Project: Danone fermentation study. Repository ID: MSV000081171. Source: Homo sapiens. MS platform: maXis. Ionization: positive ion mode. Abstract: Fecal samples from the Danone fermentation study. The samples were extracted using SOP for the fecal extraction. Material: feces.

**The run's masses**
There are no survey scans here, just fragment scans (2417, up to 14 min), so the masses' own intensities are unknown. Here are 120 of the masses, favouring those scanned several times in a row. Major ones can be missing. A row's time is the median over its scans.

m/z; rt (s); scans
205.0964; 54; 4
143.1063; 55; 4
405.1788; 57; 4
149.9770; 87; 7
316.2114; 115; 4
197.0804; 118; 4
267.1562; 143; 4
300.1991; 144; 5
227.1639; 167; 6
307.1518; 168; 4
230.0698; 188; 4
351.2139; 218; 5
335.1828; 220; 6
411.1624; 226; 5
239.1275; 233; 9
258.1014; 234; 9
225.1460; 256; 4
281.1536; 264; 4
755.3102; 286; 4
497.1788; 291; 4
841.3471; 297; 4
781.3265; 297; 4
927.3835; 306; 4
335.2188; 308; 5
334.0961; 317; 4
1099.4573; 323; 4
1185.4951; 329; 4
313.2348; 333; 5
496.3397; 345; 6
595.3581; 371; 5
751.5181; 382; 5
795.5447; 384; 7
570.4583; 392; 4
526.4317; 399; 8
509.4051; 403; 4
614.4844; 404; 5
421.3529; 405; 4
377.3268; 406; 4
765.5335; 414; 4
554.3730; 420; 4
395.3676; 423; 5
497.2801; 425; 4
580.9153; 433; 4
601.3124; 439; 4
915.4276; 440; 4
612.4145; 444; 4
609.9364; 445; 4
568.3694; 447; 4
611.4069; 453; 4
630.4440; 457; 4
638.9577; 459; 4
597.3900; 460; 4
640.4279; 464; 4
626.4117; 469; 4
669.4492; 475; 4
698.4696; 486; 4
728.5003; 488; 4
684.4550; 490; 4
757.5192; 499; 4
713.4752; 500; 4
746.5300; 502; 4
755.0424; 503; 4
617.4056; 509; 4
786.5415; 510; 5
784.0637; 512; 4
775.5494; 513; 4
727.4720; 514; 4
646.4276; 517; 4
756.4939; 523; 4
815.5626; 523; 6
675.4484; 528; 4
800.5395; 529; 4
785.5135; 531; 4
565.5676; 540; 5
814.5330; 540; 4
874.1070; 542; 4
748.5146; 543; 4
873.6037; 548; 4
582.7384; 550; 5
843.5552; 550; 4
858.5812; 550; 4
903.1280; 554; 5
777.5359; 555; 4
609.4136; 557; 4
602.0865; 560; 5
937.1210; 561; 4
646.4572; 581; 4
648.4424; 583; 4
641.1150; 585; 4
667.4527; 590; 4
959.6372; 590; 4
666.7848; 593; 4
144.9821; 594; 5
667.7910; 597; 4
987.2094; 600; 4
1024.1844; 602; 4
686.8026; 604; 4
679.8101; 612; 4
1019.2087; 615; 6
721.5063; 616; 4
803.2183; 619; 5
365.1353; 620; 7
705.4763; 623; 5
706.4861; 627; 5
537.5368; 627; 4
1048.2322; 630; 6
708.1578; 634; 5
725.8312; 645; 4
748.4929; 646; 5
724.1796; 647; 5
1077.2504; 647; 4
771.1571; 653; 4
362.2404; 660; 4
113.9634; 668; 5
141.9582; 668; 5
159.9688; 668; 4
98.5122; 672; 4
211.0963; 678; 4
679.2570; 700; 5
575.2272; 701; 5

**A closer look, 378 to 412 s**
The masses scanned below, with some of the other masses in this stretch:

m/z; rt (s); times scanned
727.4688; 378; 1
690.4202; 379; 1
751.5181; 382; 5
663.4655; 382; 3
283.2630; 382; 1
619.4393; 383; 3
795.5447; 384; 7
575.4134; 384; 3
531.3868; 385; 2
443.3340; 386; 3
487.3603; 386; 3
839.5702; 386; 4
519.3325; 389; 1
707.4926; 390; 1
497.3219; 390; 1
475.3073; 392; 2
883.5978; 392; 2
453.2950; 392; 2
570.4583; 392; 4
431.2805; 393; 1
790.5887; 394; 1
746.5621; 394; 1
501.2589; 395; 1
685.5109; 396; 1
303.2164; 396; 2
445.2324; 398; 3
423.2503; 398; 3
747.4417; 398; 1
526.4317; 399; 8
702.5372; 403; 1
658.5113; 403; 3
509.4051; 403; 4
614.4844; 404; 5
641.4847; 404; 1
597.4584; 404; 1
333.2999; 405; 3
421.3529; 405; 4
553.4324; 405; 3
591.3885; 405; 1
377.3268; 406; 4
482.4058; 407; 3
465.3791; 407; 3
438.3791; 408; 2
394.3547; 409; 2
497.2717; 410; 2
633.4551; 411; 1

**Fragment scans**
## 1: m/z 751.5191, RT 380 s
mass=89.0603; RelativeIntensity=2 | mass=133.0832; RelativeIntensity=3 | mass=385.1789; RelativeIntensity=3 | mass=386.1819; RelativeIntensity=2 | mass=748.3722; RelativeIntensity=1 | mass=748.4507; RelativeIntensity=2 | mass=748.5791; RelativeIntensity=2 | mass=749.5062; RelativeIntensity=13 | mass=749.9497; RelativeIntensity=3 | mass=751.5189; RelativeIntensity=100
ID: Ion formula probably C37H76NaO13+. Another ion of the same compound would help confirm this.

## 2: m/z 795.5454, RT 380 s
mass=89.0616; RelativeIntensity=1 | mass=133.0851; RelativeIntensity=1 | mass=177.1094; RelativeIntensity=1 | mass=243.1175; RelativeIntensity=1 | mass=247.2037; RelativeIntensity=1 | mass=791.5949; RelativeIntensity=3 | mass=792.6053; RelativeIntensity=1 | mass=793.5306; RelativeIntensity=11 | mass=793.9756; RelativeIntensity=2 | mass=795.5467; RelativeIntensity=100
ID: Ion formula probably C39H80NaO14+. Another ion of the same compound would help confirm this.

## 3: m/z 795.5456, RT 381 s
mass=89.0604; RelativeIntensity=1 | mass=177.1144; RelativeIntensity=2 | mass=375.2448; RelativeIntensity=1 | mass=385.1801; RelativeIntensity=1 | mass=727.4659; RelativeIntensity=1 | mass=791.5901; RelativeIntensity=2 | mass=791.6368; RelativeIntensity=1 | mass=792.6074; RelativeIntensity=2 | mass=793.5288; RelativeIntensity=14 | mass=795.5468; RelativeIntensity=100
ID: Ion formula probably C39H80NaO14+. Another ion of the same compound would help confirm this.

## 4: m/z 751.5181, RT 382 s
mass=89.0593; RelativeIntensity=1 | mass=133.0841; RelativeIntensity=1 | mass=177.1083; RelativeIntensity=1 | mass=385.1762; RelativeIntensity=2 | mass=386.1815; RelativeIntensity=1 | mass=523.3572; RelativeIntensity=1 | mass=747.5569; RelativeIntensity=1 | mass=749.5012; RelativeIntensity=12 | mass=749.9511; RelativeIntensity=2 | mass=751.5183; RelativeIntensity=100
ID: Ion formula probably C37H76NaO13+. Another ion of the same compound would help confirm this.

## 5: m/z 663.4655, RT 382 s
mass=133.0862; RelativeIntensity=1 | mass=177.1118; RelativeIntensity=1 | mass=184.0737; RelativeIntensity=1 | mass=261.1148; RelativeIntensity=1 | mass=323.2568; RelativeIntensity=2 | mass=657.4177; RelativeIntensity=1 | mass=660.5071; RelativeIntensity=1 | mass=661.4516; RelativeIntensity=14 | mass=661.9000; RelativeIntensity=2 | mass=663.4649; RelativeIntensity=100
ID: Ion formula probably C33H68NaO11+. Another ion of the same compound would help confirm this.

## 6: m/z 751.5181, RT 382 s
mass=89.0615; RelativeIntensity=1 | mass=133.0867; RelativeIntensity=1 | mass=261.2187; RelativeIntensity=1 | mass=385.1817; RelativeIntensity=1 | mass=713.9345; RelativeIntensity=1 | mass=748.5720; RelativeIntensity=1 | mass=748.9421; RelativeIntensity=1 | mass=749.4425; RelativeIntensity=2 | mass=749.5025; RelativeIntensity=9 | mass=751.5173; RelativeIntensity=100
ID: Ion formula probably C37H76NaO13+. Another ion of the same compound would help confirm this.

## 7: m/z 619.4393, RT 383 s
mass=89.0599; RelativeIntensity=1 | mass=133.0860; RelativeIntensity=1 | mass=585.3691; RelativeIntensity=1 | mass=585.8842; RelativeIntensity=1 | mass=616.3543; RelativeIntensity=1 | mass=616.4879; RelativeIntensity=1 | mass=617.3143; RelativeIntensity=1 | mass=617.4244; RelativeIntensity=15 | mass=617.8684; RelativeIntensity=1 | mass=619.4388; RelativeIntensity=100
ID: Ion formula probably C31H64NaO10+. Another ion of the same compound would help confirm this.

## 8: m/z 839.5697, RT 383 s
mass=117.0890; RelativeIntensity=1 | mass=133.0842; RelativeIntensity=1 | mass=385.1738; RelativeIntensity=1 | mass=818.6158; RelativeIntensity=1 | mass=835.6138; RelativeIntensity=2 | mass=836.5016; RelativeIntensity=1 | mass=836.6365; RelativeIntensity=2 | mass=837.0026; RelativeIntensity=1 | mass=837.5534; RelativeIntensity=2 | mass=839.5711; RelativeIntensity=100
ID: Ion formula probably C41H84NaO15+. Another ion of the same compound would help confirm this.

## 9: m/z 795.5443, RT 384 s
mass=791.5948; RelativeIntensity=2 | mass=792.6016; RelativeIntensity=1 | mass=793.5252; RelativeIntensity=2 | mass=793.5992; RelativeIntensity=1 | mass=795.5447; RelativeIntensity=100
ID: Ion formula probably C39H80NaO14+. Another ion of the same compound would help confirm this.

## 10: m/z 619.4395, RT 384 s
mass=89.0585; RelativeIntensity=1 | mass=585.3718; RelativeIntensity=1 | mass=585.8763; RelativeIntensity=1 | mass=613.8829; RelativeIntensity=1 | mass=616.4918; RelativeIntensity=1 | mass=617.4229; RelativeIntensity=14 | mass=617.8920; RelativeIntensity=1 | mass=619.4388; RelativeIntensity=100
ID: Ion formula probably C31H64NaO10+. Another ion of the same compound would help confirm this.

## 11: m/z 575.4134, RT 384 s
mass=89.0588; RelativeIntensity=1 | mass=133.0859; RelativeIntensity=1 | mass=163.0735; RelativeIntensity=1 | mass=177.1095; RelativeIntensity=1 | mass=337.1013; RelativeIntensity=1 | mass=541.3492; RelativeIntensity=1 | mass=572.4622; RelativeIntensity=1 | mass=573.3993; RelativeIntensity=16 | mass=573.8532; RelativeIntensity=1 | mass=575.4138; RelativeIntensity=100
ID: Ion formula probably C29H60NaO9+. Another ion of the same compound would help confirm this.

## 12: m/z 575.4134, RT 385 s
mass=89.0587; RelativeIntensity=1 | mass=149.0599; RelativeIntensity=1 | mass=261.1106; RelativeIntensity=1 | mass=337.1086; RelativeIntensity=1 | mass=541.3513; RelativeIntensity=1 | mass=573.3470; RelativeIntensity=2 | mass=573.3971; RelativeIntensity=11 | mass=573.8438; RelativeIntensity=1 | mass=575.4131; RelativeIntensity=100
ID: Ion formula probably C29H60NaO9+. Another ion of the same compound would help confirm this.

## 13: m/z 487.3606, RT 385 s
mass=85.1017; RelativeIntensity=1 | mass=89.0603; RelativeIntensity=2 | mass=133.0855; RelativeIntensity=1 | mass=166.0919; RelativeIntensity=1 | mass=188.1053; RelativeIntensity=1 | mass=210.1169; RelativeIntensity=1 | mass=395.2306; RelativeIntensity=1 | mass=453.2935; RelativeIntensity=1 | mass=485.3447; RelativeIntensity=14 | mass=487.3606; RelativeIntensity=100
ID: Ion formula probably C25H52NaO7+. Another ion of the same compound would help confirm this.

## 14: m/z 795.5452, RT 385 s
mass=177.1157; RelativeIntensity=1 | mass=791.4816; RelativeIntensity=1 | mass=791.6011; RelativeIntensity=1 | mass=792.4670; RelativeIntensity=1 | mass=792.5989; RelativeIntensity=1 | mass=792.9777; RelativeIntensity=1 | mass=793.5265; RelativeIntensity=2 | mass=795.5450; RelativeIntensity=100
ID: Ion formula probably C39H80NaO14+. Another ion of the same compound would help confirm this.

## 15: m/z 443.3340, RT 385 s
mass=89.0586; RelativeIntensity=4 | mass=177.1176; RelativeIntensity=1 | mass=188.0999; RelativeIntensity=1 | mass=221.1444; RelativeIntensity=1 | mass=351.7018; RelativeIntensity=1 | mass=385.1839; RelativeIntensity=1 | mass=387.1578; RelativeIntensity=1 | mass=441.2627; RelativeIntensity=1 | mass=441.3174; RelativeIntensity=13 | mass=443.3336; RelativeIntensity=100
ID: Ion formula probably C23H48NaO6+. Another ion of the same compound would help confirm this.

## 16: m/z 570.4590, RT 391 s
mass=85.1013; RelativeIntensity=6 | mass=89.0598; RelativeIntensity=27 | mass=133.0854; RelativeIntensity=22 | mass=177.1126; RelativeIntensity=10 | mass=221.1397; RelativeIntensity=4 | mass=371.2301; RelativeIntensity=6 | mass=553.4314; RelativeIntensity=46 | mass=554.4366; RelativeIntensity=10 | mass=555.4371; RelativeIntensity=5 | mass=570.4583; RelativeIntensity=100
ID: C29H64NO9+; most likely C29H60O9 as [M+NH4]+. No structure assigned. Likely class: Organooxygen compounds.
Possible structures for C29H60O9 [M+NH4]+ (probability):
CCCCCCCCCCCCCOCCOCCOCCOCCOCCOCCOCCOCCO (0.33)
CC(C)CCCCCCCCCCOCCOCCOCCOCCOCCOCCOCCOCCO (0.07)
not listed (0.60)
Assigned peaks:
85.1013 = C6H13+
89.0598 = C4H9O2+
133.0854 = C6H13O3+
177.1126 = C8H17O4+
553.4314 = C29H61O9+ (loss of NH3)
570.4583 = C29H64NO9+ (precursor)

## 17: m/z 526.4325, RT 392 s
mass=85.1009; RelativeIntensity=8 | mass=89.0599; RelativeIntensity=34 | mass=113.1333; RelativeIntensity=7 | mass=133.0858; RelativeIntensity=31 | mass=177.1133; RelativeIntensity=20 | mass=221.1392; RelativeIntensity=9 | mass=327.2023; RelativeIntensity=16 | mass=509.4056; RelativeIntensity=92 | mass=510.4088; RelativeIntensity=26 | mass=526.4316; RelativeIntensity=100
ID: C27H60NO8+; most likely C27H56O8 as [M+NH4]+. No structure assigned. Likely class: Organooxygen compounds.
Possible structures for C27H56O8 [M+NH4]+ (probability):
CCCCCCCCCCCCCOCCOCCOCCOCCOCCOCCOCCO (0.23)
CC(C)CCCCCCCCCCOCCOCCOCCOCCOCCOCCOCCO (0.16)
not listed (0.61)
Assigned peaks:
85.1009 = C6H13+
327.2023 = C14H31O8+
509.4056 = C27H57O8+ (loss of NH3)

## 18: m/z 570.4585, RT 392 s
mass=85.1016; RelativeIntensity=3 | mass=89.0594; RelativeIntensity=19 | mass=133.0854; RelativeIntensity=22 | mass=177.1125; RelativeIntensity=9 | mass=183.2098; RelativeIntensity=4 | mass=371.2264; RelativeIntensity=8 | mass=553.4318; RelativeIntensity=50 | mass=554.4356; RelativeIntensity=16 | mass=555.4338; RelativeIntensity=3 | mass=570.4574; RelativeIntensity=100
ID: C29H64NO9+; most likely C29H60O9 as [M+NH4]+. No structure assigned. Likely class: Organooxygen compounds.
Possible structures for C29H60O9 [M+NH4]+ (probability):
CCCCCCCCCCCCCOCCOCCOCCOCCOCCOCCOCCOCCO (0.33)
CC(C)CCCCCCCCCCOCCOCCOCCOCCOCCOCCOCCOCCO (0.07)
not listed (0.60)
Assigned peaks:
85.1016 = C6H13+
89.0594 = C4H9O2+
133.0854 = C6H13O3+
177.1125 = C8H17O4+
183.2098 = C13H27+
371.2264 = C16H35O9+
553.4318 = C29H61O9+ (loss of NH3)
570.4574 = C29H64NO9+ (precursor)

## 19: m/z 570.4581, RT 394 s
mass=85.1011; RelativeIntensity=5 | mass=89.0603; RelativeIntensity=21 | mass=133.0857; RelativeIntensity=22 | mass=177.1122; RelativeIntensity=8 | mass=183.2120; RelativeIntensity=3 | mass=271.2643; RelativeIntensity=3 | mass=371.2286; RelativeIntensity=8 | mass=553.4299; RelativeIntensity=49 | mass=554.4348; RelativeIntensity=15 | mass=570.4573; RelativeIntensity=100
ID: C29H64NO9+; most likely C29H60O9 as [M+NH4]+. No structure assigned. Likely class: Organooxygen compounds.
Possible structures for C29H60O9 [M+NH4]+ (probability):
CCCCCCCCCCCCCOCCOCCOCCOCCOCCOCCOCCOCCO (0.33)
CC(C)CCCCCCCCCCOCCOCCOCCOCCOCCOCCOCCOCCO (0.07)
not listed (0.60)
Assigned peaks:
85.1011 = C6H13+
89.0603 = C4H9O2+
133.0857 = C6H13O3+
177.1122 = C8H17O4+
271.2643 = C17H35O2+
371.2286 = C16H35O9+
553.4299 = C29H61O9+ (loss of NH3)
570.4573 = C29H64NO9+ (precursor)

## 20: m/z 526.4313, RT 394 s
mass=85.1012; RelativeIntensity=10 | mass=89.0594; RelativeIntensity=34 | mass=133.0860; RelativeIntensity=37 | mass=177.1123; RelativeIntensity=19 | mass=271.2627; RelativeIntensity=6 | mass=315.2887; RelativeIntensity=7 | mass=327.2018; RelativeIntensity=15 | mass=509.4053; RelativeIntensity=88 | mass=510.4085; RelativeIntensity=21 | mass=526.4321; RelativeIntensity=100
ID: C27H60NO8+; most likely C27H56O8 as [M+NH4]+. No structure assigned. Likely class: Organooxygen compounds.
Possible structures for C27H56O8 [M+NH4]+ (probability):
CCCCCCCCCCCCCOCCOCCOCCOCCOCCOCCOCCO (0.23)
CC(C)CCCCCCCCCCOCCOCCOCCOCCOCCOCCOCCO (0.16)
not listed (0.61)
Assigned peaks:
85.1012 = C6H13+
271.2627 = C17H35O2+
327.2018 = C14H31O8+
509.4053 = C27H57O8+ (loss of NH3)
526.4321 = C27H60NO8+ (precursor)

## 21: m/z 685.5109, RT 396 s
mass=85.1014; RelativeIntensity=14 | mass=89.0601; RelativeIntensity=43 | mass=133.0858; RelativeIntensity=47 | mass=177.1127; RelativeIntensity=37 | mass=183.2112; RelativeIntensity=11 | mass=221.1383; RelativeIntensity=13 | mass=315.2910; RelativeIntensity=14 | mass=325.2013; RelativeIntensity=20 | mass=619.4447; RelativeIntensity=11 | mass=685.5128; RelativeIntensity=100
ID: Tentatively CCCCCCCCCCCCCOCCOCCOCCOCCOCCOCCOCCOCCOCCOCCOCCO or a related isomer (C35H72O12, [M+H]+). Likely class: Organooxygen compounds.
Possible structures for C35H72O12 [M+H]+ (probability):
CCCCCCCCCCCCCOCCOCCOCCOCCOCCOCCOCCOCCOCCOCCOCCO (0.37)
CC(C)CCCCCCCCCCOCCOCCOCCOCCOCCOCCOCCOCCOCCOCCOCCO (0.04)
not listed (0.59)
Assigned peaks:
85.1014 = C6H13+
89.0601 = C4H9O2+
133.0858 = C6H13O3+
177.1127 = C8H17O4+
183.2112 = C13H27+
221.1383 = C10H21O5+
325.2013 = C18H29O5+
685.5128 = C35H73O12+ (precursor)

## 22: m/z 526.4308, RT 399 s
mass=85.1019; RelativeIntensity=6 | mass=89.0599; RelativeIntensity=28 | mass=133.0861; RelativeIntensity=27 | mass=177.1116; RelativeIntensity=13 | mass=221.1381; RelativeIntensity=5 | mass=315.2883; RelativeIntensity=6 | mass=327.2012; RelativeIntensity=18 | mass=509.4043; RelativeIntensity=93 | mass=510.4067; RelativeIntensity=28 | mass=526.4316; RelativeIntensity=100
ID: C27H60NO8+; most likely C27H56O8 as [M+NH4]+. No structure assigned. Likely class: Organooxygen compounds.
Possible structures for C27H56O8 [M+NH4]+ (probability):
CCCCCCCCCCCCCOCCOCCOCCOCCOCCOCCOCCO (0.23)
CC(C)CCCCCCCCCCOCCOCCOCCOCCOCCOCCOCCO (0.16)
not listed (0.61)
Assigned peaks:
85.1019 = C6H13+
327.2012 = C14H31O8+
509.4043 = C27H57O8+ (loss of NH3)
526.4316 = C27H60NO8+ (precursor)

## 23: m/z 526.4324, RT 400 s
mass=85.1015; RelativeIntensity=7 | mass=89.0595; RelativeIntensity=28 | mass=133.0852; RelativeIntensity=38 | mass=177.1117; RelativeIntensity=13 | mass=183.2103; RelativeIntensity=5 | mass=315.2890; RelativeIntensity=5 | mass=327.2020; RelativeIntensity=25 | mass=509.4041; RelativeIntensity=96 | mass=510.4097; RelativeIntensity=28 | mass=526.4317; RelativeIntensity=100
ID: C27H60NO8+; most likely C27H56O8 as [M+NH4]+. No structure assigned. Likely class: Organooxygen compounds.
Possible structures for C27H56O8 [M+NH4]+ (probability):
CCCCCCCCCCCCCOCCOCCOCCOCCOCCOCCOCCO (0.23)
CC(C)CCCCCCCCCCOCCOCCOCCOCCOCCOCCOCCO (0.16)
not listed (0.61)
Assigned peaks:
85.1015 = C6H13+
183.2103 = C13H27+
327.2020 = C14H31O8+
509.4041 = C27H57O8+ (loss of NH3)
526.4317 = C27H60NO8+ (precursor)

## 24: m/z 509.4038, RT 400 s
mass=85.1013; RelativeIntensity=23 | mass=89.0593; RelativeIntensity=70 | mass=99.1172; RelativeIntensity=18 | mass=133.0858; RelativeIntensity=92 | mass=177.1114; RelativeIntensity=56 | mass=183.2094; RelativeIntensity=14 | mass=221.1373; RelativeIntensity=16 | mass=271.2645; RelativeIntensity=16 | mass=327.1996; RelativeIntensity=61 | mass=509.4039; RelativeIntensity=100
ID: Appears at about the same time as scan 17, and together they fit one molecule, C27H56O8, as [M+NH4]+ there and [M+H]+ here. The ion is then C27H57O8+.
Possible structures for C27H56O8 [M+H]+ (probability):
CCCCCCCCCCCCCOCCOCCOCCOCCOCCOCCOCCO (0.27)
CC(C)CCCCCCCCCCOCCOCCOCCOCCOCCOCCOCCO (0.11)
not listed (0.62)
Assigned peaks:
85.1013 = C6H13+
99.1172 = C7H15+
183.2094 = C13H27+
327.1996 = C14H31O8+
509.4039 = C27H57O8+ (precursor)

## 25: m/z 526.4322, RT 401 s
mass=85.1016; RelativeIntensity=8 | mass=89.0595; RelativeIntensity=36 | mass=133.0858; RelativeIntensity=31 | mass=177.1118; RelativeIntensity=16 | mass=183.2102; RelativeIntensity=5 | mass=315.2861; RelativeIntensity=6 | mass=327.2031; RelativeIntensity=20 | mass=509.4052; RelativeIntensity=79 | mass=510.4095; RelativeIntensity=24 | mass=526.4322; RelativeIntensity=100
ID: C27H60NO8+; most likely C27H56O8 as [M+NH4]+. No structure assigned. Likely class: Organooxygen compounds.
Possible structures for C27H56O8 [M+NH4]+ (probability):
CCCCCCCCCCCCCOCCOCCOCCOCCOCCOCCOCCO (0.23)
CC(C)CCCCCCCCCCOCCOCCOCCOCCOCCOCCOCCO (0.16)
not listed (0.61)
Assigned peaks:
85.1016 = C6H13+
183.2102 = C13H27+
509.4052 = C27H57O8+ (loss of NH3)
526.4322 = C27H60NO8+ (precursor)

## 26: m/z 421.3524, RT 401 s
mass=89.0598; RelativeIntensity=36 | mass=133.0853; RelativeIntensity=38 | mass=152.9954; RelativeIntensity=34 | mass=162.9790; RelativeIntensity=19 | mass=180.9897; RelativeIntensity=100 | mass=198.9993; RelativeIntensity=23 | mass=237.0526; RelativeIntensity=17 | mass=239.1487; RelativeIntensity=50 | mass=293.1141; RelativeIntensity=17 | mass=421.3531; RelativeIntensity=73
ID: C23H49O6+; most likely C23H48O6 as [M+H]+. No structure assigned. Much of the strong signal is not assigned to this ion.

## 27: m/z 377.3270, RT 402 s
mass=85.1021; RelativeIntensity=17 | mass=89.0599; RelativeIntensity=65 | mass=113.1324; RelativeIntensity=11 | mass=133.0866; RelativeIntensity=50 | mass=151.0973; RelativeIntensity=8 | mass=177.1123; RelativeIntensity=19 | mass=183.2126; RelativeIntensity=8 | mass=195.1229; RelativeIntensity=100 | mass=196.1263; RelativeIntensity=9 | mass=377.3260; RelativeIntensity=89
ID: C21H45O5+; most likely C21H44O5 as [M+H]+. No structure assigned. Likely class: Organooxygen compounds.
Possible structures for C21H44O5 [M+H]+ (probability):
2-[2-[2-(2-tridecoxyethoxy)ethoxy]ethoxy]ethanol, CCCCCCCCCCCCCOCCOCCOCCOCCO (0.43)
2-[2-[2-[2-(11-methyldodecoxy)ethoxy]ethoxy]ethoxy]ethanol, CC(C)CCCCCCCCCCOCCOCCOCCOCCO (0.05)
not listed (0.52)
Assigned peaks:
113.1324 = C8H17+
151.0973 = C6H15O4+
195.1229 = C8H19O5+
377.3260 = C21H45O5+ (precursor)

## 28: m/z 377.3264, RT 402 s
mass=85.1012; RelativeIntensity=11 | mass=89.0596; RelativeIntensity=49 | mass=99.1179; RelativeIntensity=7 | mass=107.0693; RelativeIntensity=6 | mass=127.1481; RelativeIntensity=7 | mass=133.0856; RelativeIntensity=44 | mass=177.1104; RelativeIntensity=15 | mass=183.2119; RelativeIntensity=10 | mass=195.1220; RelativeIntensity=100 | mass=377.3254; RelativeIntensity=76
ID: C21H45O5+; most likely C21H44O5 as [M+H]+. No structure assigned. Likely class: Organooxygen compounds.
Possible structures for C21H44O5 [M+H]+ (probability):
2-[2-[2-(2-tridecoxyethoxy)ethoxy]ethoxy]ethanol, CCCCCCCCCCCCCOCCOCCOCCOCCO (0.43)
2-[2-[2-[2-(11-methyldodecoxy)ethoxy]ethoxy]ethoxy]ethanol, CC(C)CCCCCCCCCCOCCOCCOCCOCCO (0.05)
not listed (0.52)
Assigned peaks:
85.1012 = C6H13+
107.0693 = C4H11O3+
127.1481 = C9H19+
195.1220 = C8H19O5+
377.3254 = C21H45O5+ (precursor)

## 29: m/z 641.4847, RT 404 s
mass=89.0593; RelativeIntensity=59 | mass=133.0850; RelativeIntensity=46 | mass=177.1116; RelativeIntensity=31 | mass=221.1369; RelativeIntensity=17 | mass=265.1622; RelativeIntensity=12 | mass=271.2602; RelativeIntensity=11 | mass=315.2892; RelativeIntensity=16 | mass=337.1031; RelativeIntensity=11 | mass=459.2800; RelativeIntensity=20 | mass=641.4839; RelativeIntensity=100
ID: Tentatively C13-Alcohol-10-ethoxylate, CCCCCCCCCCCCCOCCOCCOCCOCCOCCOCCOCCOCCOCCOCCO or a related isomer (C33H68O11, [M+H]+). Likely class: Organooxygen compounds.
Possible structures for C33H68O11 [M+H]+ (probability):
C13-Alcohol-10-ethoxylate, CCCCCCCCCCCCCOCCOCCOCCOCCOCCOCCOCCOCCOCCOCCO (0.34)
CC(C)CCCCCCCCCCOCCOCCOCCOCCOCCOCCOCCOCCOCCOCCO (0.03)
not listed (0.63)
Assigned peaks:
89.0593 = C4H9O2+
133.0850 = C6H13O3+
177.1116 = C8H17O4+
221.1369 = C10H21O5+
315.2892 = C19H39O3+
459.2800 = C20H43O11+
641.4839 = C33H69O11+ (precursor)

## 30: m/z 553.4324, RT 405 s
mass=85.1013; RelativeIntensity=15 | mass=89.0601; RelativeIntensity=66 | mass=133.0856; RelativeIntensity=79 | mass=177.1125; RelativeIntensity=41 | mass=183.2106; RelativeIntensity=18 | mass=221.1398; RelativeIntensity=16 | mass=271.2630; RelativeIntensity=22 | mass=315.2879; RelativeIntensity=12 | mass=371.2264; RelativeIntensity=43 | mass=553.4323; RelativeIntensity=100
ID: C29H61O9+; most likely C29H60O9 as [M+H]+. No structure assigned. Likely class: Organooxygen compounds.
Possible structures for C29H60O9 [M+H]+ (probability):
CCCCCCCCCCCCCOCCOCCOCCOCCOCCOCCOCCOCCO (0.36)
CC(C)CCCCCCCCCCOCCOCCOCCOCCOCCOCCOCCOCCO (0.05)
not listed (0.59)
Assigned peaks:
85.1013 = C6H13+
89.0601 = C4H9O2+
133.0856 = C6H13O3+
177.1125 = C8H17O4+
183.2106 = C13H27+
271.2630 = C17H35O2+
315.2879 = C19H39O3+
371.2264 = C16H35O9+
553.4323 = C29H61O9+ (precursor)

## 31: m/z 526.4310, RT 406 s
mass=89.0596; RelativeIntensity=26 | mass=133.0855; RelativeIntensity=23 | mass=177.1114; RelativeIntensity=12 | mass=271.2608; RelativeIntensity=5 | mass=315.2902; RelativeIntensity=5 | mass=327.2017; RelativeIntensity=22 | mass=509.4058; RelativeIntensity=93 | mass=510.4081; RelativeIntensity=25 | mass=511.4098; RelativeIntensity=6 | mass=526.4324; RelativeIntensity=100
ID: C27H60NO8+; most likely C27H56O8 as [M+NH4]+. No structure assigned. Likely class: Organooxygen compounds.
Possible structures for C27H56O8 [M+NH4]+ (probability):
CCCCCCCCCCCCCOCCOCCOCCOCCOCCOCCOCCO (0.23)
CC(C)CCCCCCCCCCOCCOCCOCCOCCOCCOCCOCCO (0.16)
not listed (0.61)
Assigned peaks:
327.2017 = C14H31O8+
509.4058 = C27H57O8+ (loss of NH3)
526.4324 = C27H60NO8+ (precursor)

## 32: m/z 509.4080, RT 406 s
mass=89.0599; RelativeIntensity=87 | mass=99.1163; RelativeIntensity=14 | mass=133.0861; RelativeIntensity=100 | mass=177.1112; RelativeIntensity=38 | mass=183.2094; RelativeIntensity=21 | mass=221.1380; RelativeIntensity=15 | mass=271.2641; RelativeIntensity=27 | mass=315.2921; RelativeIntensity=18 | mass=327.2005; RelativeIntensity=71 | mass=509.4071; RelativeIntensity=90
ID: This mass peaks at the same time as that of scan 17, and together they fit one molecule, C27H56O8, as [M+NH4]+ there and [M+H]+ here. So this ion is probably C27H57O8+.
Possible structures for C27H56O8 [M+H]+ (probability):
CCCCCCCCCCCCCOCCOCCOCCOCCOCCOCCOCCO (0.27)
CC(C)CCCCCCCCCCOCCOCCOCCOCCOCCOCCOCCO (0.11)
not listed (0.62)
Assigned peaks:
99.1163 = C7H15+
183.2094 = C13H27+
271.2641 = C17H35O2+
327.2005 = C14H31O8+
509.4071 = C27H57O8+ (precursor)

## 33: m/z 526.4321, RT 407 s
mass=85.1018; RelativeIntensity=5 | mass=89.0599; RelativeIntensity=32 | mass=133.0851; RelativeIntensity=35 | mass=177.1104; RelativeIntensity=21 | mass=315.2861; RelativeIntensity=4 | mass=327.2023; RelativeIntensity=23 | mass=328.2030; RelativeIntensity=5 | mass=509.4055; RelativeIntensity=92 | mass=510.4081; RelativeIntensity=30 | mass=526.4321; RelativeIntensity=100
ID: C27H60NO8+; most likely C27H56O8 as [M+NH4]+. No structure assigned. Likely class: Organooxygen compounds.
Possible structures for C27H56O8 [M+NH4]+ (probability):
CCCCCCCCCCCCCOCCOCCOCCOCCOCCOCCOCCO (0.23)
CC(C)CCCCCCCCCCOCCOCCOCCOCCOCCOCCOCCO (0.16)
not listed (0.61)
Assigned peaks:
85.1018 = C6H13+
327.2023 = C14H31O8+
509.4055 = C27H57O8+ (loss of NH3)
526.4321 = C27H60NO8+ (precursor)

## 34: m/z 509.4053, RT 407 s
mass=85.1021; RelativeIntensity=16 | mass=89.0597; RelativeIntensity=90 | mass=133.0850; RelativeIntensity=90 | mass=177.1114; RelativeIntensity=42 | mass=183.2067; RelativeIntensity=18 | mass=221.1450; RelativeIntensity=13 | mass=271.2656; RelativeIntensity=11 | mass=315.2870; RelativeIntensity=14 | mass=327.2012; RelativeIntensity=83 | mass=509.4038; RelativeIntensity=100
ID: This mass peaks at the same time as that of scan 17, and together they fit one molecule, C27H56O8, as [M+NH4]+ there and [M+H]+ here. That would make the ion C27H57O8+.
Possible structures for C27H56O8 [M+H]+ (probability):
CCCCCCCCCCCCCOCCOCCOCCOCCOCCOCCOCCO (0.27)
CC(C)CCCCCCCCCCOCCOCCOCCOCCOCCOCCOCCO (0.11)
not listed (0.62)
Assigned peaks:
327.2012 = C14H31O8+
509.4038 = C27H57O8+ (precursor)

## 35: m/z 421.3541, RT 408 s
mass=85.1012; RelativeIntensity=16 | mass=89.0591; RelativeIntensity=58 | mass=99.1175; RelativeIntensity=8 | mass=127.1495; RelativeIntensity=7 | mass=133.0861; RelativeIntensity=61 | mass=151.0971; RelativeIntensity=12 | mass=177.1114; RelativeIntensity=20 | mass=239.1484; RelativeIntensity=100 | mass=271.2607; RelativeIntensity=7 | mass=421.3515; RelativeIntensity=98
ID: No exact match. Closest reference: Laureth-5, CCCCCCCCCCCCOCCOCCOCCOCCOCCO ([M+H]+ 407.3367), shifted by +14.0157 (+CH2). Ion C23H49O6+, neutral C23H48O6. Suggests one more CH2 (methylated form or homolog). The link is tentative.
Assigned peaks:
85.1012 = C6H13+
99.1175 = C7H15+
151.0971 = C6H15O4+
239.1484 = C10H23O6+
421.3515 = C23H49O6+ (precursor)

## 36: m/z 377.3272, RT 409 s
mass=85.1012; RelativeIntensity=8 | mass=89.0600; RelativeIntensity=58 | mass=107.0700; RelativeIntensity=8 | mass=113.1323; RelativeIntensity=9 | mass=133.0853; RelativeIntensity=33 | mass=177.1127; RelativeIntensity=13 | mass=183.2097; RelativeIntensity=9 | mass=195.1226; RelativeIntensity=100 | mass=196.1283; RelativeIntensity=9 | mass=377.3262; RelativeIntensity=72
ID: C21H45O5+; most likely C21H44O5 as [M+H]+. No structure assigned. Likely class: Organooxygen compounds.
Possible structures for C21H44O5 [M+H]+ (probability):
2-[2-[2-(2-tridecoxyethoxy)ethoxy]ethoxy]ethanol, CCCCCCCCCCCCCOCCOCCOCCOCCO (0.43)
2-[2-[2-[2-(11-methyldodecoxy)ethoxy]ethoxy]ethoxy]ethanol, CC(C)CCCCCCCCCCOCCOCCOCCOCCO (0.05)
not listed (0.52)
Assigned peaks:
85.1012 = C6H13+
107.0700 = C4H11O3+
113.1323 = C8H17+
183.2097 = C13H27+
195.1226 = C8H19O5+
377.3262 = C21H45O5+ (precursor)

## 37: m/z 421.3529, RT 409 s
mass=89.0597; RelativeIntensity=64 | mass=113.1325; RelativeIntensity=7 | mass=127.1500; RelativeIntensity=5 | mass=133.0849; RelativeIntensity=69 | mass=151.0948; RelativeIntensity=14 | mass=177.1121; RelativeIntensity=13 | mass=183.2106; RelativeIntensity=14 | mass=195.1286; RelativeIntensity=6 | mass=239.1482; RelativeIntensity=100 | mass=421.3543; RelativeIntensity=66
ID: Level 3: related to the [M+H]+ ion of Laureth-5, CCCCCCCCCCCCOCCOCCOCCOCCOCCO, with +CH2 (+14.0157 Da). Ion C23H49O6+, neutral C23H48O6. Most simply one more CH2 (methylated form or homolog), position undetermined. Treat the relationship as a lead only.
Assigned peaks:
113.1325 = C8H17+
183.2106 = C13H27+
239.1482 = C10H23O6+
421.3543 = C23H49O6+ (precursor)

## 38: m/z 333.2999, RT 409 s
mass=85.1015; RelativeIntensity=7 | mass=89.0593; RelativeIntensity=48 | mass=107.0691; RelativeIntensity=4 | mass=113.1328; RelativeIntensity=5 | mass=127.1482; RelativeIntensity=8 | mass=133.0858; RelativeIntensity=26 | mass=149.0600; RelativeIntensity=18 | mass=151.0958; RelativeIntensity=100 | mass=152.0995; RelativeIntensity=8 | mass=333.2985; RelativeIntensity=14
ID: Tentatively 2-[2-(2-tridecoxyethoxy)ethoxy]ethanol, CCCCCCCCCCCCCOCCOCCOCCO or a related isomer (C19H40O4, [M+H]+). Likely class: Organooxygen compounds.
Possible structures for C19H40O4 [M+H]+ (probability):
2-[2-(2-tridecoxyethoxy)ethoxy]ethanol, CCCCCCCCCCCCCOCCOCCOCCO (0.41)
not listed (0.59)
Assigned peaks:
85.1015 = C6H13+
113.1328 = C8H17+
127.1482 = C9H19+
151.0958 = C6H15O4+
333.2985 = C19H41O4+ (precursor)

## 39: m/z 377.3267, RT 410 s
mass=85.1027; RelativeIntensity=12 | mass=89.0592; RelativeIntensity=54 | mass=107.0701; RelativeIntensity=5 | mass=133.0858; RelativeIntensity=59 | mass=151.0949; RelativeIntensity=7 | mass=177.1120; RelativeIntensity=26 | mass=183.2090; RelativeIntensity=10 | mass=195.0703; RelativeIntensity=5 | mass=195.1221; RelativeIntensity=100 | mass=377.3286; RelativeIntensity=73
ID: Candidate ion formulas, none certain: C21H45O5+ 0.53. If right, neutral C21H44O5, [M+H]+. If C21H45O5+: peaks explained: 195.1221 C8H19O5+, 107.0701 C4H11O3+. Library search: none.

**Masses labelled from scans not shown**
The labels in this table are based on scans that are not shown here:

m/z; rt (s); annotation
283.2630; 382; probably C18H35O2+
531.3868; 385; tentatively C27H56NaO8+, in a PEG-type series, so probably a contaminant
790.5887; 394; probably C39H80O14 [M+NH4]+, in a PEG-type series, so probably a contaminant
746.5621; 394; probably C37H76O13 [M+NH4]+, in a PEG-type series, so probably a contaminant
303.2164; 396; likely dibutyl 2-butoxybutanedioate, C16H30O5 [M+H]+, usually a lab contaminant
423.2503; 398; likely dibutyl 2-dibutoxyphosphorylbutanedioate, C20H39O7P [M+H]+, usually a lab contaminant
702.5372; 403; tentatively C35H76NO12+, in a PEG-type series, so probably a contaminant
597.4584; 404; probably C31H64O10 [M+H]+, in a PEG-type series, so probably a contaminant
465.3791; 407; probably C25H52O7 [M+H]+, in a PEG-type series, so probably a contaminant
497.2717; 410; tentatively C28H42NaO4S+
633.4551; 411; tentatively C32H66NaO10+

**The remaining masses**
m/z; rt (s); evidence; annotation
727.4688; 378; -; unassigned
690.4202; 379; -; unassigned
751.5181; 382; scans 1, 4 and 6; tentatively C37H76NaO13+, in a PEG-type series, so probably a contaminant
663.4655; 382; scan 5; tentatively C33H68NaO11+, in a PEG-type series, so probably a contaminant
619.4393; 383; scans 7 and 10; tentatively C31H64NaO10+, in a PEG-type series, so probably a contaminant
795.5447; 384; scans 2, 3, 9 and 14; tentatively C39H80NaO14+, in a PEG-type series, so probably a contaminant
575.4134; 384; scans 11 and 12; tentatively C29H60NaO9+, in a PEG-type series, so probably a contaminant
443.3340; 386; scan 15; tentatively C23H48NaO6+, in a PEG-type series, so probably a contaminant
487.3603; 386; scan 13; tentatively C25H52NaO7+, in a PEG-type series, so probably a contaminant
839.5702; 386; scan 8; tentatively C41H84NaO15+, in a PEG-type series, so probably a contaminant
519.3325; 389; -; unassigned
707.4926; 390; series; probably a PEG-type polymer or detergent, in a series with steps of C2H4O
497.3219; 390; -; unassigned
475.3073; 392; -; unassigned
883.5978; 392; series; probably a PEG-type polymer or detergent, in a series with steps of C2H4O
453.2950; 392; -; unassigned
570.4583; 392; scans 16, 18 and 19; probably C29H60O9 [M+NH4]+, in a PEG-type series, so probably a contaminant
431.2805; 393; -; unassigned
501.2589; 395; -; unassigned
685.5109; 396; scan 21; tentatively CCCCCCCCCCCCCOCCOCCOCCOCCOCCOCCOCCOCCOCCOCCOCCO or an isomer, C35H72O12 [M+H]+, usually a lab contaminant
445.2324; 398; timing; probably [M+Na]+ of the molecule that gives 423.2503 (likely dibutyl 2-dibutoxyphosphorylbutanedioate), usually a lab contaminant
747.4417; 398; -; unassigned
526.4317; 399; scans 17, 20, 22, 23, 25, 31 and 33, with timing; probably [M+NH4]+ of the molecule that gives 509.4051 (C27H56O8), in a PEG-type series, so probably a contaminant
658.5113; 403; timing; probably [M+NH4]+ of the molecule that gives 641.4847 (tentatively C13-Alcohol-10-ethoxylate or an isomer), usually a lab contaminant
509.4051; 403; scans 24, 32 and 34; probably C27H56O8 [M+H]+, in a PEG-type series, so probably a contaminant
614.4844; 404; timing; probably [M+NH4]+ of the molecule that gives 597.4584 (C31H64O10), in a PEG-type series, so probably a contaminant
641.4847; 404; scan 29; tentatively C13-Alcohol-10-ethoxylate or an isomer, C33H68O11 [M+H]+, usually a lab contaminant
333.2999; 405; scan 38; tentatively 2-[2-(2-tridecoxyethoxy)ethoxy]ethanol or an isomer, C19H40O4 [M+H]+, usually a lab contaminant
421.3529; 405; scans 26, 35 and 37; probably C23H48O6 [M+H]+ (the spectrum may be mixed), in a PEG-type series, so probably a contaminant
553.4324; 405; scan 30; probably C29H60O9 [M+H]+, in a PEG-type series, so probably a contaminant
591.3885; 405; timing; probably [M+K]+ of the molecule that gives 553.4324 (C29H60O9), in a PEG-type series, so probably a contaminant
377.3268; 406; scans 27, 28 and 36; probably C21H44O5 [M+H]+, in a PEG-type series, so probably a contaminant
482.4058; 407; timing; probably [M+NH4]+ of the molecule that gives 465.3791 (C25H52O7), in a PEG-type series, so probably a contaminant
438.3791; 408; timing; probably [M+NH4]+ of the molecule that gives 421.3529 (C23H48O6), in a PEG-type series, so probably a contaminant
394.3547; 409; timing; probably [M+NH4]+ of the molecule that gives 377.3268 (C21H44O5), in a PEG-type series, so probably a contaminant

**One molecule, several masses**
- At 398 s, 2 masses probably come from one molecule, likely dibutyl 2-dibutoxyphosphorylbutanedioate (C20H39O7P), usually a lab contaminant: 423.2503 [M+H]+ and 445.2324 [M+Na]+.
- At 403 s, 2 masses probably come from one molecule, C27H56O8, in a PEG-type series, so probably a contaminant: 509.4051 [M+H]+ and 526.4317 [M+NH4]+.
- At 404 s, 2 masses probably come from one molecule, tentatively C13-Alcohol-10-ethoxylate or an isomer (C33H68O11), usually a lab contaminant: 641.4847 [M+H]+ and 658.5113 [M+NH4]+.
- At 404 s, 2 masses probably come from one molecule, C31H64O10, in a PEG-type series, so probably a contaminant: 597.4584 [M+H]+ and 614.4844 [M+NH4]+.
- At 405 s, 2 masses probably come from one molecule, C23H48O6, in a PEG-type series, so probably a contaminant: 421.3529 [M+H]+ and 438.3791 [M+NH4]+.
- At 405 s, 2 masses probably come from one molecule, C29H60O9, in a PEG-type series, so probably a contaminant: 553.4324 [M+H]+ and 591.3885 [M+K]+.
- At 406 s, 2 masses probably come from one molecule, C21H44O5, in a PEG-type series, so probably a contaminant: 377.3268 [M+H]+ and 394.3547 [M+NH4]+.
- At 407 s, 2 masses probably come from one molecule, C25H52O7, in a PEG-type series, so probably a contaminant: 465.3791 [M+H]+ and 482.4058 [M+NH4]+.